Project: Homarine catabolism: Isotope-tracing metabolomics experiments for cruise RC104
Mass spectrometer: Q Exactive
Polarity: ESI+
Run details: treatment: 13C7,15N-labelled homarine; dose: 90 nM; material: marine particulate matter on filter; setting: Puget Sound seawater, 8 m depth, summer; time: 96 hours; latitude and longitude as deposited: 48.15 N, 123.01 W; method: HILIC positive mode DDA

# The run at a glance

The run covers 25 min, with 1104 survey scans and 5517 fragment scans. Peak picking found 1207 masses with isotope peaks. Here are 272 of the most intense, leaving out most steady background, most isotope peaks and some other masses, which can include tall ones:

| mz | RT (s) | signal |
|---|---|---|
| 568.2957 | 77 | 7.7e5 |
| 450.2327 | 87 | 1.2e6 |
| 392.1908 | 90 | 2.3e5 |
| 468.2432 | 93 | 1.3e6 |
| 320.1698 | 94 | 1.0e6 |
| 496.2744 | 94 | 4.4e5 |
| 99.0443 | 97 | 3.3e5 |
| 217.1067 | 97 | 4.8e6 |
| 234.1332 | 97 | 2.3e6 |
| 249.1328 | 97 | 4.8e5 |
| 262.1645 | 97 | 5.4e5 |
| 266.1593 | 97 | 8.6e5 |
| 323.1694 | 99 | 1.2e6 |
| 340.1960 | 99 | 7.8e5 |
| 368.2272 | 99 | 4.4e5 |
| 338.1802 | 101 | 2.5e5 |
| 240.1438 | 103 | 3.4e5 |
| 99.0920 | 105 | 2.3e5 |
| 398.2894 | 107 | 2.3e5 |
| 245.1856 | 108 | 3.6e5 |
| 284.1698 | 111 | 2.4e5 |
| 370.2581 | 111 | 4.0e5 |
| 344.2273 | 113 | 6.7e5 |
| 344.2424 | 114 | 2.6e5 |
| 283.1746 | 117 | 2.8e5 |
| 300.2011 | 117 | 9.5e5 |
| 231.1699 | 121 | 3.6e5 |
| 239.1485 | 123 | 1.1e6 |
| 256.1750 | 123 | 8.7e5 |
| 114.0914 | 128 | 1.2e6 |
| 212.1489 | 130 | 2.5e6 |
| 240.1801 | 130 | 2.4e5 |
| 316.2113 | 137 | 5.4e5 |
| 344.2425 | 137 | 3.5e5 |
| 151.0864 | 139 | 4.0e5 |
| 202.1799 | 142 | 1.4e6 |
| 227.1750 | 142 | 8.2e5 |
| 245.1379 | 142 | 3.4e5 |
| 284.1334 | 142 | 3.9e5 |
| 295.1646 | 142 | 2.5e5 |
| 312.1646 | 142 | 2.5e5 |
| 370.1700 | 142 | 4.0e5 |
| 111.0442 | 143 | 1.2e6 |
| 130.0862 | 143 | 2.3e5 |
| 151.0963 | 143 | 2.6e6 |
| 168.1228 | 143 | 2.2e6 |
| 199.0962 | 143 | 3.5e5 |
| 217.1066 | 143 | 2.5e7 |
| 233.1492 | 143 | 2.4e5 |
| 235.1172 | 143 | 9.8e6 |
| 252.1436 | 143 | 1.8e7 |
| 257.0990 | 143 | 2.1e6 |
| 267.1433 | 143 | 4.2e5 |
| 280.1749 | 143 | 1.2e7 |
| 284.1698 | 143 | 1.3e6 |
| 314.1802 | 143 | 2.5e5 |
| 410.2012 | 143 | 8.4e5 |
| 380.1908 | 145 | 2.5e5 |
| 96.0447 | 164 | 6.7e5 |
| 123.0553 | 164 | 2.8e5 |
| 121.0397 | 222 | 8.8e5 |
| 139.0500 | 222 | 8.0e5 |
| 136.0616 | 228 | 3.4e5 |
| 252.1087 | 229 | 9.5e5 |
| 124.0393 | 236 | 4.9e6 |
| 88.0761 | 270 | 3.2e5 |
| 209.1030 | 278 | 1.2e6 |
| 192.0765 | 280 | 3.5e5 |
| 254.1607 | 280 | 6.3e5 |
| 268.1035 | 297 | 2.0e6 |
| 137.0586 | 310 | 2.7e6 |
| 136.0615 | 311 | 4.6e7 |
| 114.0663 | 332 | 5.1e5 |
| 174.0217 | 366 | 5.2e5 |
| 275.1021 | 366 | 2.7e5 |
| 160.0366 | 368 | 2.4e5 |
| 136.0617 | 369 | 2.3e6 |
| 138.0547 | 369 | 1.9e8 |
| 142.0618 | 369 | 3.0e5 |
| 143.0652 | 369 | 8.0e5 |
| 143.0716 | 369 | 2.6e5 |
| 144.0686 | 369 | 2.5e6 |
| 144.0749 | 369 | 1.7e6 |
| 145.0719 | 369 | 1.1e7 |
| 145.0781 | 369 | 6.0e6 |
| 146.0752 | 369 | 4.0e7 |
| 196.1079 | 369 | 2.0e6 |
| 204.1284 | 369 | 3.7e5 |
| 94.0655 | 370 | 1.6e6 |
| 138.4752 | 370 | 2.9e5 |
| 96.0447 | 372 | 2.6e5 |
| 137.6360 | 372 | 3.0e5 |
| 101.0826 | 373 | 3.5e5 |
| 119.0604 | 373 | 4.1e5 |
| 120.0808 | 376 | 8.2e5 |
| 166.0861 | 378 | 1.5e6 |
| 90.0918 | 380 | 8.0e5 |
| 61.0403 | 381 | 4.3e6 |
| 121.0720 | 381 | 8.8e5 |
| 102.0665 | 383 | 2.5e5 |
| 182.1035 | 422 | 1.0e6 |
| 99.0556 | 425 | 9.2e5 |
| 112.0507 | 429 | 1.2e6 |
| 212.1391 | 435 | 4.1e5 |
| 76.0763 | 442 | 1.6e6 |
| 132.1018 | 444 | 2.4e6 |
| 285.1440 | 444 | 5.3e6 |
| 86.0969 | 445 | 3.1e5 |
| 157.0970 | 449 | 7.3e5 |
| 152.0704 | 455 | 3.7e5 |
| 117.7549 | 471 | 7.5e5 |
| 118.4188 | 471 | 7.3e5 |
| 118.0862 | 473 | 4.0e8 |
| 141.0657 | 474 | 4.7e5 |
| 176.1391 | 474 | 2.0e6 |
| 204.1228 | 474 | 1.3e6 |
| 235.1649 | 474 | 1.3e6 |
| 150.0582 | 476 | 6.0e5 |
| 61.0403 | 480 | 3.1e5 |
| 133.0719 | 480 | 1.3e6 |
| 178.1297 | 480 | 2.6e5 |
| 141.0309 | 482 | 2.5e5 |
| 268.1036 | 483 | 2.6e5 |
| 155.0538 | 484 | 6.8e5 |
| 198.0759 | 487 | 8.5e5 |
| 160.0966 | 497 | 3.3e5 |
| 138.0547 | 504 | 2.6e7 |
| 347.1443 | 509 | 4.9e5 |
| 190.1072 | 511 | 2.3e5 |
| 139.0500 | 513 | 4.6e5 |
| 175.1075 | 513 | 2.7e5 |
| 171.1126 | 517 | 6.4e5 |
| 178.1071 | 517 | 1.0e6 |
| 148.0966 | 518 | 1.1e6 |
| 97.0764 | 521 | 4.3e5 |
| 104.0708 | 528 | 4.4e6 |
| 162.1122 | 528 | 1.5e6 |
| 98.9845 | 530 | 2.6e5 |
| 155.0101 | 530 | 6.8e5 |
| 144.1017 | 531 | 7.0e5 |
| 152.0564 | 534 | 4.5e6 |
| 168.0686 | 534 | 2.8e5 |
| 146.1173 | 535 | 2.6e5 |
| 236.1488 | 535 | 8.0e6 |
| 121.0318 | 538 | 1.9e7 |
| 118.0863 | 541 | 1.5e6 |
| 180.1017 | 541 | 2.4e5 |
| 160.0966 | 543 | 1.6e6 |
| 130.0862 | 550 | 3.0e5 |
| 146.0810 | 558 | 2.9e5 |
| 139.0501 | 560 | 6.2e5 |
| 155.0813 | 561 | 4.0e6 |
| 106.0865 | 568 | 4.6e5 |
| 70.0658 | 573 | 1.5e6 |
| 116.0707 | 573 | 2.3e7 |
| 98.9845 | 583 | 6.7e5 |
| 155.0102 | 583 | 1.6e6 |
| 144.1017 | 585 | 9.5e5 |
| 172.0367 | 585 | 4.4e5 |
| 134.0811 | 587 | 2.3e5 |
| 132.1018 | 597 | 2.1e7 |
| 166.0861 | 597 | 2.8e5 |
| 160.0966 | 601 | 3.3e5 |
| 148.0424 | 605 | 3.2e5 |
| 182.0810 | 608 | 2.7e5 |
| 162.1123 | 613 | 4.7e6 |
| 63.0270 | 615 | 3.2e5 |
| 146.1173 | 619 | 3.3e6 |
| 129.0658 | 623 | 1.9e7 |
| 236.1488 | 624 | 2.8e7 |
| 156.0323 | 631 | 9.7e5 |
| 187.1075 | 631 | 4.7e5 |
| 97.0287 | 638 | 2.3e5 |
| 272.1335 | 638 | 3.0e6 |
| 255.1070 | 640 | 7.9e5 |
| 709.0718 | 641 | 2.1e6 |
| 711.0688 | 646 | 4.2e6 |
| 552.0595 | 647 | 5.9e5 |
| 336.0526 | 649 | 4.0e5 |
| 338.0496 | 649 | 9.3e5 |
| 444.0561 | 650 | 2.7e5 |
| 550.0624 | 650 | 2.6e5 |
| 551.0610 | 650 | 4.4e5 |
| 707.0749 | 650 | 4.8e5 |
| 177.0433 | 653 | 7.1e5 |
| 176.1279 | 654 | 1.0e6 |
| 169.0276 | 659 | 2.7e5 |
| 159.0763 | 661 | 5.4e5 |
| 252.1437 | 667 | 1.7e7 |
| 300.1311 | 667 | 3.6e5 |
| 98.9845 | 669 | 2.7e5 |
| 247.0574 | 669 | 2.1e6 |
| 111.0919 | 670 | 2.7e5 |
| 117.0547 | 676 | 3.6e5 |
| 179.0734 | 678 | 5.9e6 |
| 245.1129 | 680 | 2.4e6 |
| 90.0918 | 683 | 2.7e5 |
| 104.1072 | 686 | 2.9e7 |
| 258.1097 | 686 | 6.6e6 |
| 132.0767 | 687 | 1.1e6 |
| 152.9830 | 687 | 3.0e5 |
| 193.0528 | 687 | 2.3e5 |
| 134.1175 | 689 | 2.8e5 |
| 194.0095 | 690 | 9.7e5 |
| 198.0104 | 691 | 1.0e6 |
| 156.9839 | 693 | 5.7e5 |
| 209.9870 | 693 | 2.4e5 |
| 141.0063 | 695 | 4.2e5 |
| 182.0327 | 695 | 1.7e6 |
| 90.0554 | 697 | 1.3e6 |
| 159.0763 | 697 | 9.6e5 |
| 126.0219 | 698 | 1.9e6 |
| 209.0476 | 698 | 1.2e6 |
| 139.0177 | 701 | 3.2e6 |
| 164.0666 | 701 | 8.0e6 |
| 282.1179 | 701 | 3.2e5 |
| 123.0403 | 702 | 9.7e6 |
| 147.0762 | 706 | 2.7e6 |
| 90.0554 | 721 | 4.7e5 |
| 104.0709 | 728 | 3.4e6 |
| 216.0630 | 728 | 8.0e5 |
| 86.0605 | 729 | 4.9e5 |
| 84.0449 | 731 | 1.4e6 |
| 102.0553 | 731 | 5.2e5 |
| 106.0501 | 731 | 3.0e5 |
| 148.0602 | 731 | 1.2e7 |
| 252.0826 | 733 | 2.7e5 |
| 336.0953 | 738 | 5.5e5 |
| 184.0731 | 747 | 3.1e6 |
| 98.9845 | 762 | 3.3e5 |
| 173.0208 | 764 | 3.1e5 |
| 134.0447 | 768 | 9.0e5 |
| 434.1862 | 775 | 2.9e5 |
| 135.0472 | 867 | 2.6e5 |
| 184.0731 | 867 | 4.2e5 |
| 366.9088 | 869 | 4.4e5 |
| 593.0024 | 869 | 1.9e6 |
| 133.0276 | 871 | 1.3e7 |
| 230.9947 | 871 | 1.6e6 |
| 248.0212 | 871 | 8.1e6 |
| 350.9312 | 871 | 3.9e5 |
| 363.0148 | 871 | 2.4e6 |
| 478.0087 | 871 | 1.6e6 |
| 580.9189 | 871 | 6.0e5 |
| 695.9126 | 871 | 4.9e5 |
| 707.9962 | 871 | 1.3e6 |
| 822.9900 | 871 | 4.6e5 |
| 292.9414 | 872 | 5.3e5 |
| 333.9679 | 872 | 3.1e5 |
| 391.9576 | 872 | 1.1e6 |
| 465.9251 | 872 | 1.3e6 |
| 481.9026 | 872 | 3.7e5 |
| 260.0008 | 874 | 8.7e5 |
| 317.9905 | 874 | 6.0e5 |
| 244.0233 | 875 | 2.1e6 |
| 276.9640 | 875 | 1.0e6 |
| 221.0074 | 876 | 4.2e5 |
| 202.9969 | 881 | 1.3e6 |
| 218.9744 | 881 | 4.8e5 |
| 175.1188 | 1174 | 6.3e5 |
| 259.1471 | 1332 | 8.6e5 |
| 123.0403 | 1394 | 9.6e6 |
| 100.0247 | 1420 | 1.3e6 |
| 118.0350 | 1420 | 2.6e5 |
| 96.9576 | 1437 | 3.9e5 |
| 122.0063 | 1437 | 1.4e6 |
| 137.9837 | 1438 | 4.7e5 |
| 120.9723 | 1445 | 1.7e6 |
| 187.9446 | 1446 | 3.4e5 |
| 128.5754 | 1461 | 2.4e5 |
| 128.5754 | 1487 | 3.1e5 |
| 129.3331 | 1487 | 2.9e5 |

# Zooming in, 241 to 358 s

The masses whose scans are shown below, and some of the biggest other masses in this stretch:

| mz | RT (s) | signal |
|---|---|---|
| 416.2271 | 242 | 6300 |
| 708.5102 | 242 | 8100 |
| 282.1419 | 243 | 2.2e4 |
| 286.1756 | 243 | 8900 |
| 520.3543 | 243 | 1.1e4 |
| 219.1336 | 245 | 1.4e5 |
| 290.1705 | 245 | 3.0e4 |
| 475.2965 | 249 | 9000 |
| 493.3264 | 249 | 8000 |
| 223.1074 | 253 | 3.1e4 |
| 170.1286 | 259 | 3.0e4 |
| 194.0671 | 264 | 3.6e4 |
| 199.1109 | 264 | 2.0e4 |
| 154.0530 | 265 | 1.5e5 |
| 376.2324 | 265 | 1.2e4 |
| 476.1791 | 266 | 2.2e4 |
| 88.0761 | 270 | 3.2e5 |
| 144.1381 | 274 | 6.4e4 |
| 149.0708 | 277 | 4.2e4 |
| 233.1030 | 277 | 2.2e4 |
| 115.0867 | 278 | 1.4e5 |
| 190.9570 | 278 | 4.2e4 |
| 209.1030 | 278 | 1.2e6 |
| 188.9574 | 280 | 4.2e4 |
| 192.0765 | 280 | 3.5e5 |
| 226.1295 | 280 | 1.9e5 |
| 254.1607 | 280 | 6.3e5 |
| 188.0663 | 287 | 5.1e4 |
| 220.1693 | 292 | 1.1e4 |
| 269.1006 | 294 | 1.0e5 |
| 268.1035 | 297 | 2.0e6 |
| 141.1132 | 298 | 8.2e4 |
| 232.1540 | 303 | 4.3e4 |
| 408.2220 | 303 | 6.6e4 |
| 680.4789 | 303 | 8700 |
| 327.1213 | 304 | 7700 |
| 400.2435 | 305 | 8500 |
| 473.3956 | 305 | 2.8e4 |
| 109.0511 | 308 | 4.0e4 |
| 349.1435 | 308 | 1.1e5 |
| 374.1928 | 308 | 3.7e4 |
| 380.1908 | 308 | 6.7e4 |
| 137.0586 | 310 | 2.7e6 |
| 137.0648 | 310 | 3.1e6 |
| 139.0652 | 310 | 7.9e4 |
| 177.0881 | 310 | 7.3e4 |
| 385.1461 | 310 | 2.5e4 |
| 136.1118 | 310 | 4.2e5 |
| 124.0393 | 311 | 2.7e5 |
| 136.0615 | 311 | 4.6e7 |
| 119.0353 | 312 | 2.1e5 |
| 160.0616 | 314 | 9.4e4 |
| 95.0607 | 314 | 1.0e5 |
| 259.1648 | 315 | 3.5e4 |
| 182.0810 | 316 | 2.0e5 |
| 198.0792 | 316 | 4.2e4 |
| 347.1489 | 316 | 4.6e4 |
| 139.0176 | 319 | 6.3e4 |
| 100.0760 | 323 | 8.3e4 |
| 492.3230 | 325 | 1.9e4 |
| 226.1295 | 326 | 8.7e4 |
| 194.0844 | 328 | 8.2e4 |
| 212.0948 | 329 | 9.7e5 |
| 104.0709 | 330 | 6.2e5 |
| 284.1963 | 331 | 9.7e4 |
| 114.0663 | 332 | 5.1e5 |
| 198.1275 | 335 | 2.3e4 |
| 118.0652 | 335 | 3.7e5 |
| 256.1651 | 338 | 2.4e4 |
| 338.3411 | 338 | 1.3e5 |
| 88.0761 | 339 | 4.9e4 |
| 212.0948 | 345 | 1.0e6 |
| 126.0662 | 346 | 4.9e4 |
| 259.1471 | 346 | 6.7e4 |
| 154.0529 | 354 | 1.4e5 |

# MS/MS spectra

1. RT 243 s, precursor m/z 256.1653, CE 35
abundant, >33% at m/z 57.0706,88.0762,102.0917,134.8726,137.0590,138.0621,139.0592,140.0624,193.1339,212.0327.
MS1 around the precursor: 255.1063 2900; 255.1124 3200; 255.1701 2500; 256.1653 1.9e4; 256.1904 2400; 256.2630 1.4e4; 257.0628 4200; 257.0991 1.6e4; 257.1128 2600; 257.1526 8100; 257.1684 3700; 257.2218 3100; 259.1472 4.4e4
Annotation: Best ion formula, uncertain: C12H22N3O3+. A better scan would help confirm this. (p = 0.85).
Assigned peaks:
57.0706 C4H9+
88.0762 C4H10NO+
102.0917 C5H12NO+
137.0590 C6H7N3O+•
140.0624 C11H8+•
193.1339 C11H17N2O+ (loss of CH5NO2)

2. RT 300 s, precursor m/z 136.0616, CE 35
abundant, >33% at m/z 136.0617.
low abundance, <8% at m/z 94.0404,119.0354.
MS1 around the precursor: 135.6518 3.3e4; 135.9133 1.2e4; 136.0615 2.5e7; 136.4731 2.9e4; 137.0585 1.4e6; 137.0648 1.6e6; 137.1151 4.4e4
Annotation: Ion formula C5H6N5+; adduct and structure open. (p = 1.00).
Assigned peaks:
94.0404 C4H4N3+ (loss of CH2N2)
119.0354 C5H3N4+ (loss of NH3)
136.0617 C5H6N5+ precursor

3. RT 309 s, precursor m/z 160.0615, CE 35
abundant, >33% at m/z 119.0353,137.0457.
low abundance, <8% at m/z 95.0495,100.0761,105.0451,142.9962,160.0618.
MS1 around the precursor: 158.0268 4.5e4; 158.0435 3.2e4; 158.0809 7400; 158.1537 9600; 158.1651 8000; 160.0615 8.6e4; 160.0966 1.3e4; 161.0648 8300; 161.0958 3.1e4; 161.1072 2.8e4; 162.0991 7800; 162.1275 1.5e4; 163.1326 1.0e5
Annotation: Fragments with one fitting formula: 119.0353 C5H3N4+, 95.0495 C6H7O+.

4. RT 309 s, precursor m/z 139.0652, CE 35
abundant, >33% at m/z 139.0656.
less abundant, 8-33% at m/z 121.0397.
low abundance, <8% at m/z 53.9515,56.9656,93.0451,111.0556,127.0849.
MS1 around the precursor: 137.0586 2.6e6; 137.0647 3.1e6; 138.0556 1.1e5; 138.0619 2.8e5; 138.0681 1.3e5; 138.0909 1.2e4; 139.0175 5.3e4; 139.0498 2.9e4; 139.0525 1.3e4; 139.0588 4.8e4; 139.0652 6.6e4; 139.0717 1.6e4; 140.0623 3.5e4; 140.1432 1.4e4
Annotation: No annotation. The spectrum may be mixed.

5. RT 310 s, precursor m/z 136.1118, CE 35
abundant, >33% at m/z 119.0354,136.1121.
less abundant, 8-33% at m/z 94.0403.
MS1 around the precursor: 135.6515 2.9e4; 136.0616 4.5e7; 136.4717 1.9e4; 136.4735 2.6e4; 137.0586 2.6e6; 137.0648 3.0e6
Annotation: Best ion formula, uncertain: C9H14N+. The spectrum may be mixed.

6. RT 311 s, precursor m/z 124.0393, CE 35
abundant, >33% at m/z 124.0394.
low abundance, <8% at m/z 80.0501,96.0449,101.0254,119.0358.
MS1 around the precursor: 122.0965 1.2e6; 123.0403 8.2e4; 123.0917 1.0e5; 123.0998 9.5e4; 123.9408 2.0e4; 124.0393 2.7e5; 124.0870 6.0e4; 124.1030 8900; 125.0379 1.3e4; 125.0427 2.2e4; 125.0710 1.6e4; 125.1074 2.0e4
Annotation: [M+H]+ of C6H5NO2; a weak lead is nicotinic acid, O=C(O)c1cccnc1 or something close to it. (p = 0.52).
Possible structures for C6H5NO2 [M+H]+ (probability):
nicotinic acid, O=C(O)c1cccnc1, p=0.38
Isonicotinic acid, O=C(O)c1ccncc1, p=0.10
something else, p=0.52
Assigned peaks:
80.0501 C5H6N+ (loss of CO2)
96.0449 C5H6NO+ (loss of CO)
124.0394 C6H6NO2+ precursor

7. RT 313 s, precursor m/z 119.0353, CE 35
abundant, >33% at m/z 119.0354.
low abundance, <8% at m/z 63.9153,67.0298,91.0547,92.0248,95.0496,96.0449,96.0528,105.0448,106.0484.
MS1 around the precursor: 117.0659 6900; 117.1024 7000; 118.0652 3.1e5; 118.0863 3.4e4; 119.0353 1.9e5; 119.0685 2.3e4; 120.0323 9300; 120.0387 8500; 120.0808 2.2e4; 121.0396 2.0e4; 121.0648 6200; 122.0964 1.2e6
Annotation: This mass peaks at the same time as that of scan 2, which has this ion among its fragments, so it may be a piece formed before the scan. Going by this scan only: Best ion formula, uncertain: C5H3N4+. This ion alone may not settle the call.

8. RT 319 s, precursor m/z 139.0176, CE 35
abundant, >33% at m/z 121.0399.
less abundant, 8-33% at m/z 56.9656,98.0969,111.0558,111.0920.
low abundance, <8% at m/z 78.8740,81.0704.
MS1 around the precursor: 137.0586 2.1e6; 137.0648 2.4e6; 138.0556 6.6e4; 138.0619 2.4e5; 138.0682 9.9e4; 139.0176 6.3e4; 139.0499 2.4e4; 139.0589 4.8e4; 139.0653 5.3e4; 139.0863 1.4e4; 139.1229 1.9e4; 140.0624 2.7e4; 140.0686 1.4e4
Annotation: Not annotated. The spectrum may be mixed.

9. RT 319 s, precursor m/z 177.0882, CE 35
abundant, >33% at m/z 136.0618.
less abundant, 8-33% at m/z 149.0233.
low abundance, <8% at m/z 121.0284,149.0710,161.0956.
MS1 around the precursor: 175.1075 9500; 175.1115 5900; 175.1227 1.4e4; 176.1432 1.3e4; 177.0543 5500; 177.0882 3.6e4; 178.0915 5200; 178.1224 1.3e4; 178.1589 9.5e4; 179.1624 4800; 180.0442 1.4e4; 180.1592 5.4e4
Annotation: Best ion formula, uncertain: C7H9N6+. (p = 0.88).
Assigned peaks:
136.0618 C5H6N5+ (loss of C2H3N)

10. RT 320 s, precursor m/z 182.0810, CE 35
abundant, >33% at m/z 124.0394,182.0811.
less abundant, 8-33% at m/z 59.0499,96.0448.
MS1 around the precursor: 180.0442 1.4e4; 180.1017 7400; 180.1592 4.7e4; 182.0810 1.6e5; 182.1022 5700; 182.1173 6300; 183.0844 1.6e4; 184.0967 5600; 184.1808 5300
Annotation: Ion C9H12NO3+, likely [M+H]+ of C9H11NO3; structure open. (p = 0.91).
Possible structures for C9H11NO3 [M+H]+ (probability):
2-methoxyethyl pyridine-2-carboxylate, COCCOC(=O)c1ccccn1, p=0.19
3-hydroxypropyl pyridine-2-carboxylate, O=C(OCCCO)c1ccccn1, p=0.06
something else, p=0.75
Assigned peaks:
59.0499 C3H7O+
96.0448 C5H6NO+ (loss of C4H6O2)
124.0394 C6H6NO2+ (loss of C3H6O)
182.0811 C9H12NO3+ precursor

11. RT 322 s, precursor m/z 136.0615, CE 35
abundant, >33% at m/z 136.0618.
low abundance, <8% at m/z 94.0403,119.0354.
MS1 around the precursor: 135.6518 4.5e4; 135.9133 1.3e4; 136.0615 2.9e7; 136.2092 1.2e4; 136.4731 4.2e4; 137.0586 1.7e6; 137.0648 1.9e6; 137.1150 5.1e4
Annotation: Ion formula C5H6N5+; adduct and structure open. (p = 1.00).
Assigned peaks:
94.0403 C4H4N3+ (loss of CH2N2)
119.0354 C5H3N4+ (loss of NH3)
136.0618 C5H6N5+ precursor

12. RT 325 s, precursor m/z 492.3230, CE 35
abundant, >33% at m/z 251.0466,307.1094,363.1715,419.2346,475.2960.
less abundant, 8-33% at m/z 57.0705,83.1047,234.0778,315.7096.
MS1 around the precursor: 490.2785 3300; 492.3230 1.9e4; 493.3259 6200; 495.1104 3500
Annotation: Ion C28H47NO4P+, likely [M+NH4]+ of C28H43O4P; structure open. (p = 0.93).
Possible structures for C28H43O4P [M+NH4]+ (probability):
bis(2,4-ditert-butylphenyl) hydrogen phosphate, CC(C)(C)c1ccc(OP(=O)(O)Oc2ccc(C(C)(C)C)cc2C(C)(C)C)c(C(C)(C)C)c1, p=0.54
bis(2,6-ditert-butylphenyl) hydrogen phosphate, CC(C)(C)c1cccc(C(C)(C)C)c1OP(=O)(O)Oc1c(C(C)(C)C)cccc1C(C)(C)C, p=0.04
bis(3,5-ditert-butylphenyl) hydrogen phosphate, CC(C)(C)c1cc(OP(=O)(O)Oc2cc(C(C)(C)C)cc(C(C)(C)C)c2)cc(C(C)(C)C)c1, p=0.03
something else, p=0.39
Assigned peaks:
57.0705 C4H9+
251.0466 C12H12O4P+
307.1094 C16H20O4P+
419.2346 C24H36O4P+ (loss of C4H11N)

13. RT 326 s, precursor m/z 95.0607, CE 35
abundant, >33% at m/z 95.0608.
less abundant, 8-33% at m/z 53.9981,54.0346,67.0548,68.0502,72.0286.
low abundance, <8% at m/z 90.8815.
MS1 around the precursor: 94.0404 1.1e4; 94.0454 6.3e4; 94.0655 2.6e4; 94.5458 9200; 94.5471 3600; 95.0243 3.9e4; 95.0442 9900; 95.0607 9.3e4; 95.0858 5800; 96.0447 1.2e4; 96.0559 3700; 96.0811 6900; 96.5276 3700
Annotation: Precursor loses HCN to 68.0502. Fragments with one fitting formula: 67.0548 C5H7+.

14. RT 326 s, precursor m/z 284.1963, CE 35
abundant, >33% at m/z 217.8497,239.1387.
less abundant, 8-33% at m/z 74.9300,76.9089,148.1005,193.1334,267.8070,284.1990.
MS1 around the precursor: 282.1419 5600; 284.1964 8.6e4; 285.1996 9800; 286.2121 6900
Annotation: Best ion formula, uncertain: C14H26N3O3+. A better scan would help confirm this. (p = 0.83).
Assigned peaks:
148.1005 C9H12N2+•
193.1334 C11H17N2O+ (loss of C3H9NO2)
239.1387 C12H19N2O3+ (loss of C2H7N)
284.1990 C14H26N3O3+ precursor

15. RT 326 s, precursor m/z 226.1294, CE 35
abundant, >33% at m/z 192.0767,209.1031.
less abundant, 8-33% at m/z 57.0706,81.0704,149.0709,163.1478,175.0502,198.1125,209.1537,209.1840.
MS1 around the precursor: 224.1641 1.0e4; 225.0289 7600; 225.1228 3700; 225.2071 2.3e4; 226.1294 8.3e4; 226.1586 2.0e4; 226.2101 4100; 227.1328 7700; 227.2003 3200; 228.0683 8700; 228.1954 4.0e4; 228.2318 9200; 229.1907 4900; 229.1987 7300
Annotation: Ion formula C9H16N5O2+; adduct and structure open. This ion alone may not settle the call.

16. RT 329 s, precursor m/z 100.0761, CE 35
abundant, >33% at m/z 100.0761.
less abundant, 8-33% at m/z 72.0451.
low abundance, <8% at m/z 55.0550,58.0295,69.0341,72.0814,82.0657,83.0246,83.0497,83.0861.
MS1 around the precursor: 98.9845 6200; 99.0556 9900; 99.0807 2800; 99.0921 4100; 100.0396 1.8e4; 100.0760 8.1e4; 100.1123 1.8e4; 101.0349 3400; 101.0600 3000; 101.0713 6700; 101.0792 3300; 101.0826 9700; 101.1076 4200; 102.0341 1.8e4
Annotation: Ion C5H10NO+, likely [M+H]+ of C5H9NO; structure open. (p = 0.88).
Possible structures for C5H9NO [M+H]+ (probability):
Butyl isocyanate, CCCCN=C=O, p=0.17
4-ethylazetidin-2-one, CCC1CC(=O)N1, p=0.07
something else, p=0.76
Assigned peaks:
55.0550 C4H7+ (loss of CH3NO)
58.0295 C2H4NO+ (loss of C3H6)
69.0341 C4H5O+ (loss of CH5N)
72.0451 C3H6NO+ (loss of C2H4)
72.0814 C4H10N+ (loss of CO)
82.0657 C5H8N+ (loss of H2O)
83.0497 C5H7O+ (loss of NH3)
100.0761 C5H10NO+ precursor

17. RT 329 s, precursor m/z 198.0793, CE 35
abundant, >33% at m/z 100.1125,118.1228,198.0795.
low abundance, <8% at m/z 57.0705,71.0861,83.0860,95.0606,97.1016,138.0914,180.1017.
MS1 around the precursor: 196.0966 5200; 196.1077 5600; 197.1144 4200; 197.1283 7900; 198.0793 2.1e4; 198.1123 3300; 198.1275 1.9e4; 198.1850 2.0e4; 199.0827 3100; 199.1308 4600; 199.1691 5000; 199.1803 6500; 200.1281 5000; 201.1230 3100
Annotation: Best ion formula, uncertain: C6H16NO4S+. (p = 0.83) The spectrum may be mixed.
Possible structures for C6H16NO4S [M]+ (probability):
CC(C[N+](C)(C)C)OS(=O)(=O)O (in silico), p=0.21
something else, p=0.79
Assigned peaks:
57.0705 C4H9+
71.0861 C5H11+
83.0860 C6H11+
100.1125 C6H14N+ (loss of H2O4S)
118.1228 C6H16NO+ (loss of SO3)
198.0795 C6H16NO4S+ precursor

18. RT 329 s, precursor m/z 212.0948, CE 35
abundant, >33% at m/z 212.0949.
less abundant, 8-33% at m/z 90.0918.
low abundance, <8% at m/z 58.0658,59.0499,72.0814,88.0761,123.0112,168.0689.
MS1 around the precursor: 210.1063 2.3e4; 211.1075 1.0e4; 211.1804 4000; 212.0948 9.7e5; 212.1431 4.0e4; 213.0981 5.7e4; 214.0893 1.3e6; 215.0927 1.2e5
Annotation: Ion formula C7H18NO4S+; adduct and structure open. (p = 1.00). Class: Organic sulfonic acids and derivatives.
Assigned peaks:
58.0658 C3H8N+
59.0499 C3H7O+
72.0814 C4H10N+
88.0761 C4H10NO+
90.0918 C4H12NO+
123.0112 C3H7O3S+ (loss of C4H11NO)
168.0689 C5H14NO3S+ (loss of C2H4O)
212.0949 C7H18NO4S+ precursor

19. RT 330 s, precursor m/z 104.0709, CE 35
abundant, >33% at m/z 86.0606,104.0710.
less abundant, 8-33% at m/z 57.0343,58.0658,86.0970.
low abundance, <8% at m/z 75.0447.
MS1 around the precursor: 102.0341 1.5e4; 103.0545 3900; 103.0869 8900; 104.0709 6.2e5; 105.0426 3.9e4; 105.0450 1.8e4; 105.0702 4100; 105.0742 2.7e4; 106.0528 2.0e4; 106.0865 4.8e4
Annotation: [M+H]+ of C4H9NO2, probably 3-aminoisobutanoic acid, CC(CN)C(=O)O. (p = 0.79).
Possible structures for C4H9NO2 [M+H]+ (probability):
3-aminoisobutanoic acid, CC(CN)C(=O)O, p=0.79
something else, p=0.21
Assigned peaks:
57.0343 C3H5O+ (loss of CH5NO)
58.0658 C3H8N+ (loss of CH2O2)
75.0447 C3H7O2+ (loss of CH3N)
86.0606 C4H8NO+ (loss of H2O)
104.0710 C4H10NO2+ precursor

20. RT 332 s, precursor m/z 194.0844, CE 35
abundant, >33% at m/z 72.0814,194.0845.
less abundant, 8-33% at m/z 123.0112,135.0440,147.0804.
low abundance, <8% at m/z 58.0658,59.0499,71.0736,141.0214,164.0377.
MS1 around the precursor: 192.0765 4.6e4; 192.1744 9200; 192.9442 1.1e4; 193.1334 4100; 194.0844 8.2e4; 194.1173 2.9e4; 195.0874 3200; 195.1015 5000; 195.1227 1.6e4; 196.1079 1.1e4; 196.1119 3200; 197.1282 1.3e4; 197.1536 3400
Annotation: Best ion formula, uncertain: C7H16NO3S+. (p = 0.77).
Assigned peaks:
58.0658 C3H8N+
72.0814 C4H10N+
123.0112 C3H7O3S+ (loss of C4H9N)
194.0845 C7H16NO3S+ precursor

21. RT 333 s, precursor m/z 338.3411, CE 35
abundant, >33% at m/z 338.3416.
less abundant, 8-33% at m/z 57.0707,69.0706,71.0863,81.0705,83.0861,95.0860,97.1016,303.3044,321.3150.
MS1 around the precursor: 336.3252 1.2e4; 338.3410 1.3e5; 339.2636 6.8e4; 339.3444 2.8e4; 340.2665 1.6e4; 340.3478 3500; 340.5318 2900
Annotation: Ion C22H44NO+, likely [M+H]+ of C22H43NO; structure open. (p = 0.94).
Assigned peaks:
57.0707 C4H9+
69.0706 C5H9+
71.0863 C5H11+
81.0705 C6H9+
83.0861 C6H11+
95.0860 C7H11+
97.1016 C7H13+
303.3044 C22H39+ (loss of H2O + NH3)
321.3150 C22H41O+ (loss of NH3)
338.3416 C22H44NO+ precursor

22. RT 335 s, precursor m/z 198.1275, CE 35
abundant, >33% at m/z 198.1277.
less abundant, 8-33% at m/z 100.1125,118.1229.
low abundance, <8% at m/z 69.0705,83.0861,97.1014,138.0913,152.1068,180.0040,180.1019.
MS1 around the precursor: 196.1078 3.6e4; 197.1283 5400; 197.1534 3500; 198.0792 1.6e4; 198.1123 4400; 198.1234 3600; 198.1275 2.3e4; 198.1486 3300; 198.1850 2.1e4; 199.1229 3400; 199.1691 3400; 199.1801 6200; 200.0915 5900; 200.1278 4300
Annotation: Ion formula C14H16N+; adduct and structure open. The spectrum may be mixed.

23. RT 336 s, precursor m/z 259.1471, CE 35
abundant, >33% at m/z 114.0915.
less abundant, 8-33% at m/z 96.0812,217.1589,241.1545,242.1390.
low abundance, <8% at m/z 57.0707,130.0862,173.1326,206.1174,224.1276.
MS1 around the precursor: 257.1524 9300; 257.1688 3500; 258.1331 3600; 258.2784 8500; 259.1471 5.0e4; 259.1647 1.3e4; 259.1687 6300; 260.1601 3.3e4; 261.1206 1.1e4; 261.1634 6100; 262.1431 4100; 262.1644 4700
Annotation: Fragments with one fitting formula: 130.0862 C6H12NO2+, 114.0915 C6H12NO+, 96.0812 C6H10N+. Candidate ion formulas, none certain: C12H23N2O2S+ 0.33.

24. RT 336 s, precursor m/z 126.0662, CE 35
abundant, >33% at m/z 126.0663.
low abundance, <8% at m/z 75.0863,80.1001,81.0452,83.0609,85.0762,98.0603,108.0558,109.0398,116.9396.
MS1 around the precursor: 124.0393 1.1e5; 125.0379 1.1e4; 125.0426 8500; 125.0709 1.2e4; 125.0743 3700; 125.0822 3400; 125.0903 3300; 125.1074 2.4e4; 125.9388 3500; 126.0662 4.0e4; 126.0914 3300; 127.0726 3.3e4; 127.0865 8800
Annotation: Tentatively 5-methylcytosine, Cc1cnc(=O)[nH]c1N (C5H7N3O, [M+H]+). (p = 0.56).
Possible structures for C5H7N3O [M+H]+ (probability):
5-methylcytosine, Cc1cnc(=O)[nH]c1N, p=0.56
1-Methylcytosine, Cn1ccc(N)nc1=O, p=0.24
3-Methylcytosine, Cn1c(N)ccnc1=O, p=0.04
something else, p=0.16
Assigned peaks:
81.0452 C4H5N2+ (loss of CH3NO)
83.0609 C4H7N2+ (loss of HNCO)
108.0558 C5H6N3+ (loss of H2O)
109.0398 C5H5N2O+ (loss of NH3)
126.0663 C5H8N3O+ precursor

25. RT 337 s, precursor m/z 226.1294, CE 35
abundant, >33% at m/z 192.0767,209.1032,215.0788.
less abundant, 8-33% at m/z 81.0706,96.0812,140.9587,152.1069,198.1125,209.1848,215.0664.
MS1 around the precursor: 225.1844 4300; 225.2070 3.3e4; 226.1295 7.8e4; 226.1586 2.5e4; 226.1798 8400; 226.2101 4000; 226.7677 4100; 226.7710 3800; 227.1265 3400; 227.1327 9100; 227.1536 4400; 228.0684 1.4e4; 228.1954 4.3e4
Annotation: Ion formula C9H16N5O2+; adduct and structure open. This ion alone may not settle the call.

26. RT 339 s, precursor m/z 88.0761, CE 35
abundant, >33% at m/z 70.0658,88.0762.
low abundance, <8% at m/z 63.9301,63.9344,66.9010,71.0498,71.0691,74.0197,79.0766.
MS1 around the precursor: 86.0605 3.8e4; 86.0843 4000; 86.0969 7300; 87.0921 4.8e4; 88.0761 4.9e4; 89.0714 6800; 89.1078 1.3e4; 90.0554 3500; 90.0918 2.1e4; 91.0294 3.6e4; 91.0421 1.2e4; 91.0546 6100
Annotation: Precursor loses NH3 to 71.0498, H2O to 70.0658. Fragments with one fitting formula: 71.0498 C4H7O+, 70.0658 C4H8N+. Possible markers: 70.0658 (proline immonium).

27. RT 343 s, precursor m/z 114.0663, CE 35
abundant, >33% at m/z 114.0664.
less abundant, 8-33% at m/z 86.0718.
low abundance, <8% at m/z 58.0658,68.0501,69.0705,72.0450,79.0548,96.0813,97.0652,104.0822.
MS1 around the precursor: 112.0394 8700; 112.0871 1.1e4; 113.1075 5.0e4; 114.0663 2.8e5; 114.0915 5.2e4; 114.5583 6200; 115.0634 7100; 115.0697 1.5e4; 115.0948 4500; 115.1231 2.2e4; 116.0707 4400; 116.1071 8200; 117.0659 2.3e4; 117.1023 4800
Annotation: Tentatively Creatinine, CN1CC(=O)NC1=N (C4H7N3O, [M+H]+).

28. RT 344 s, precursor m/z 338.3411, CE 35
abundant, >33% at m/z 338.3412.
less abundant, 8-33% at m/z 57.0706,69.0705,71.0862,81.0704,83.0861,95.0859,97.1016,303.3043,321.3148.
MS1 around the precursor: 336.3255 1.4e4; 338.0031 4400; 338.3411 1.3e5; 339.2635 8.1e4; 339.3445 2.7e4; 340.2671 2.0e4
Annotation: Ion C22H44NO+, likely [M+H]+ of C22H43NO; structure open. (p = 0.94).
Assigned peaks:
57.0706 C4H9+
69.0705 C5H9+
71.0862 C5H11+
81.0704 C6H9+
83.0861 C6H11+
95.0859 C7H11+
97.1016 C7H13+
303.3043 C22H39+ (loss of H2O + NH3)
338.3412 C22H44NO+ precursor

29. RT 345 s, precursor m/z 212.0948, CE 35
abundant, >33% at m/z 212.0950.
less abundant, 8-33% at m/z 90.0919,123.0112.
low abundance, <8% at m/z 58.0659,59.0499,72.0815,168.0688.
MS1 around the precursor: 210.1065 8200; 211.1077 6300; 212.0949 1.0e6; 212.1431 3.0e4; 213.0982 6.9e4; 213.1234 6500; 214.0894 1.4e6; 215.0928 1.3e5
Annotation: Ion formula C7H18NO4S+; adduct and structure open. (p = 1.00).
Assigned peaks:
58.0659 C3H8N+
59.0499 C3H7O+
72.0815 C4H10N+
90.0919 C4H12NO+
123.0112 C3H7O3S+ (loss of C4H11NO)
168.0688 C5H14NO3S+ (loss of C2H4O)
212.0950 C7H18NO4S+ precursor

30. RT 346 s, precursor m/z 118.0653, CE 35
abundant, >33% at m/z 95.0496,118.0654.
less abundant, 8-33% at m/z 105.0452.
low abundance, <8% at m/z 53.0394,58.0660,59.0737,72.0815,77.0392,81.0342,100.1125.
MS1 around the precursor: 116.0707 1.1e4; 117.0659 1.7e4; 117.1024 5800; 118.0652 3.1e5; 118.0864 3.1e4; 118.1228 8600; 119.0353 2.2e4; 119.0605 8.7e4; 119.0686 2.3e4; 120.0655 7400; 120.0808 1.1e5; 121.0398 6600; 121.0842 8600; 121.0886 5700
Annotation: Best ion formula, uncertain: C8H8N+.

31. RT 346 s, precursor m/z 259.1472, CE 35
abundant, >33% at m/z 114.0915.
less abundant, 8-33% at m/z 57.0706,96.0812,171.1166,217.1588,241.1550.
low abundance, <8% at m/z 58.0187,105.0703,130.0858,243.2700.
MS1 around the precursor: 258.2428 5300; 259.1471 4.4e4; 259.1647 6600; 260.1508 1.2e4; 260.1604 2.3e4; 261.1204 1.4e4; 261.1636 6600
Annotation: Fragments with one fitting formula: 114.0915 C6H12NO+, 105.0703 C8H9+, 96.0812 C6H10N+. Candidate ion formulas, none certain: C12H23N2O2S+ 0.24.

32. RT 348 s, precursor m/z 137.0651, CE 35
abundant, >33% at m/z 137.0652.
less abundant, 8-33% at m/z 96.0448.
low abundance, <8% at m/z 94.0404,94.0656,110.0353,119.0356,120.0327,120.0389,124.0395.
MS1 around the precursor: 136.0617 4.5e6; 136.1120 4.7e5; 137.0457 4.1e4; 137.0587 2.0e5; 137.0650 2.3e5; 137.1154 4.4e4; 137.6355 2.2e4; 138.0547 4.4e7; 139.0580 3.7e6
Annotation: Best ion formula, uncertain: C5H6N5+. The selected precursor is its M+1 isotope peak. The spectrum may be mixed.

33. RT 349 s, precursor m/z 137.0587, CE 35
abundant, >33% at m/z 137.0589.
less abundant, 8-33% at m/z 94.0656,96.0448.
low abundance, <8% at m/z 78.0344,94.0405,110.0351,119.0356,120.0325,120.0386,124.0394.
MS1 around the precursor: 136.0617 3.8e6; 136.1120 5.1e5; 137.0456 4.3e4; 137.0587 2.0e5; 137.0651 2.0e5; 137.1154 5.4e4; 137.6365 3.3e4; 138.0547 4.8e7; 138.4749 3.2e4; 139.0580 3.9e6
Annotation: Fragments with one fitting formula: 110.0351 C4H4N3O+, 96.0448 C5H6NO+, 78.0344 C5H4N+. The spectrum may be mixed.

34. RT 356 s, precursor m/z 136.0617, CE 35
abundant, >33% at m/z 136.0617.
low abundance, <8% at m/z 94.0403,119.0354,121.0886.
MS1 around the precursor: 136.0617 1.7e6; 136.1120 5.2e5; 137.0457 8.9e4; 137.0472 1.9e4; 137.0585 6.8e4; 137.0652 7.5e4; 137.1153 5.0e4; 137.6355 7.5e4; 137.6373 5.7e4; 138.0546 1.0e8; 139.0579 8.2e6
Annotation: Ion formula C5H6N5+; adduct and structure open. (p = 1.00).
Assigned peaks:
94.0403 C4H4N3+ (loss of CH2N2)
119.0354 C5H3N4+ (loss of NH3)
136.0617 C5H6N5+ precursor

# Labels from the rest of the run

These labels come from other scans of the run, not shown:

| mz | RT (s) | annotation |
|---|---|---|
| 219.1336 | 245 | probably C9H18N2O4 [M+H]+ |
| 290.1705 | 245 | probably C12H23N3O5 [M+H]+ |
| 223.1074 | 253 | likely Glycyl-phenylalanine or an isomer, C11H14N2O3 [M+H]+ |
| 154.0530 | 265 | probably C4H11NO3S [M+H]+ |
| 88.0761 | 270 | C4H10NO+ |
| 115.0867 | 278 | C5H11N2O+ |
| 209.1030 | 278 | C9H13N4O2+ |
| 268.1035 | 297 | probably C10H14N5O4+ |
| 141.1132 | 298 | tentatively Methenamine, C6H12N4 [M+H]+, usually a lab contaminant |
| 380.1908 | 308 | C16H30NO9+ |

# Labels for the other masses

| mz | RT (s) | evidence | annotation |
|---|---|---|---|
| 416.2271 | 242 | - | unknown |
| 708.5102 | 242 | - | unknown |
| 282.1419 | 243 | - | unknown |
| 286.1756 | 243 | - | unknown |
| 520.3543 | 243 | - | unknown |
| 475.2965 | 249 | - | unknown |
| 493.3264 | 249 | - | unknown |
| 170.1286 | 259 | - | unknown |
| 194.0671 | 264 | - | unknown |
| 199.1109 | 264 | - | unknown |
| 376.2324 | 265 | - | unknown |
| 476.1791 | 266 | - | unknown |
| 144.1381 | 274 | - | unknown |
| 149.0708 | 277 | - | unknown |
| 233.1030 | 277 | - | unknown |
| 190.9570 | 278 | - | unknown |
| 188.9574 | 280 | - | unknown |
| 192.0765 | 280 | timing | probably [M+H-NH3]+ of the molecule that gives 209.1030 (C9H12N4O2) |
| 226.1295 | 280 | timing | probably [M+NH4]+ of the molecule that gives 209.1030 (C9H12N4O2) |
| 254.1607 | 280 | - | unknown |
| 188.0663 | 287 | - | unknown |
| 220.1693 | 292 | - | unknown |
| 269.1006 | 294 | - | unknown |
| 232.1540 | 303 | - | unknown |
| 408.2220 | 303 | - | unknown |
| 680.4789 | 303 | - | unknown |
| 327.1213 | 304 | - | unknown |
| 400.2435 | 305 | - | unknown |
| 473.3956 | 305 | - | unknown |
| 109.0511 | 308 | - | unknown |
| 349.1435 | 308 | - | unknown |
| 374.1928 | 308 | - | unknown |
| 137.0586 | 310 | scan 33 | unknown |
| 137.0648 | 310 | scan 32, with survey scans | probably an isotope peak of 136.0615 |
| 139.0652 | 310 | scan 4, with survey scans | probably an isotope peak of 137.0586 |
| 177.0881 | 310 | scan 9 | tentatively C7H9N6+ |
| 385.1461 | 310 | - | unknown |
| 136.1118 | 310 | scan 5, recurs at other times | tentatively C9H14N+ (the spectrum may be mixed) (perhaps background, or a peak's tail) |
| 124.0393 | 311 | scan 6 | tentatively nicotinic acid or an isomer, C6H5NO2 [M+H]+ |
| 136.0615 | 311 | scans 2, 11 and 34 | C5H6N5+ |
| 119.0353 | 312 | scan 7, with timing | C5H3N4+, probably an in-source fragment of the molecule that gives 136.0615 (C5H6N5+) |
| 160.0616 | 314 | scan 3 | unknown |
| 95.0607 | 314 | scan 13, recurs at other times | unknown (perhaps background, or a peak's tail) |
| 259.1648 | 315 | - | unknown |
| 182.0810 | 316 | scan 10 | probably C9H11NO3 [M+H]+ |
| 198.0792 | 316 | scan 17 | tentatively C6H16NO4S+ (the spectrum may be mixed) |
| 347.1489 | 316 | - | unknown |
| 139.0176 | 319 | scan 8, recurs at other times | unknown (perhaps background, or a peak's tail) |
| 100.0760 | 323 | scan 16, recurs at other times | probably C5H9NO [M+H]+ (perhaps background, or a peak's tail) |
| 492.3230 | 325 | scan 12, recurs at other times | probably C28H43O4P [M+NH4]+ (perhaps background, or a peak's tail) |
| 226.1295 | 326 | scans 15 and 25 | probably C9H16N5O2+ |
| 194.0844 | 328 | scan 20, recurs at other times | tentatively C7H16NO3S+ (perhaps background, or a peak's tail) |
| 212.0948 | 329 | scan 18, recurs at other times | C7H18NO4S+ (perhaps background, or a peak's tail) |
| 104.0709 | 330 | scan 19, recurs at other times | likely 3-aminoisobutanoic acid, C4H9NO2 [M+H]+ (perhaps background, or a peak's tail) |
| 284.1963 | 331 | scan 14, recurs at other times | tentatively C14H26N3O3+ (perhaps background, or a peak's tail) |
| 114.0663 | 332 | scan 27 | tentatively Creatinine, C4H7N3O [M+H]+ |
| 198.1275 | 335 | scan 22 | probably C14H16N+ (the spectrum may be mixed) |
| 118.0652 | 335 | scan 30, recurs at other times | tentatively C8H8N+ (perhaps background, or a peak's tail) |
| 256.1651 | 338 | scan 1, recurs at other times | tentatively C12H22N3O3+ (perhaps background, or a peak's tail) |
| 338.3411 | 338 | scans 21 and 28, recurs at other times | probably C22H43NO [M+H]+ (perhaps background, or a peak's tail) |
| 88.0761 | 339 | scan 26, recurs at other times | unknown (perhaps background, or a peak's tail) |
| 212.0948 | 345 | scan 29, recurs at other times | C7H18NO4S+ (perhaps background, or a peak's tail) |
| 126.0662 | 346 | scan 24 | tentatively 5-methylcytosine, C5H7N3O [M+H]+ |
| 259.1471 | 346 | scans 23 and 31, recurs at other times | unknown (perhaps background, or a peak's tail) |
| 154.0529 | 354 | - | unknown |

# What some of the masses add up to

- At 278 s, 3 masses probably come from one molecule, C9H12N4O2: 209.1030 [M+H]+, 226.1295 [M+NH4]+ and 192.0765 [M+H-NH3]+.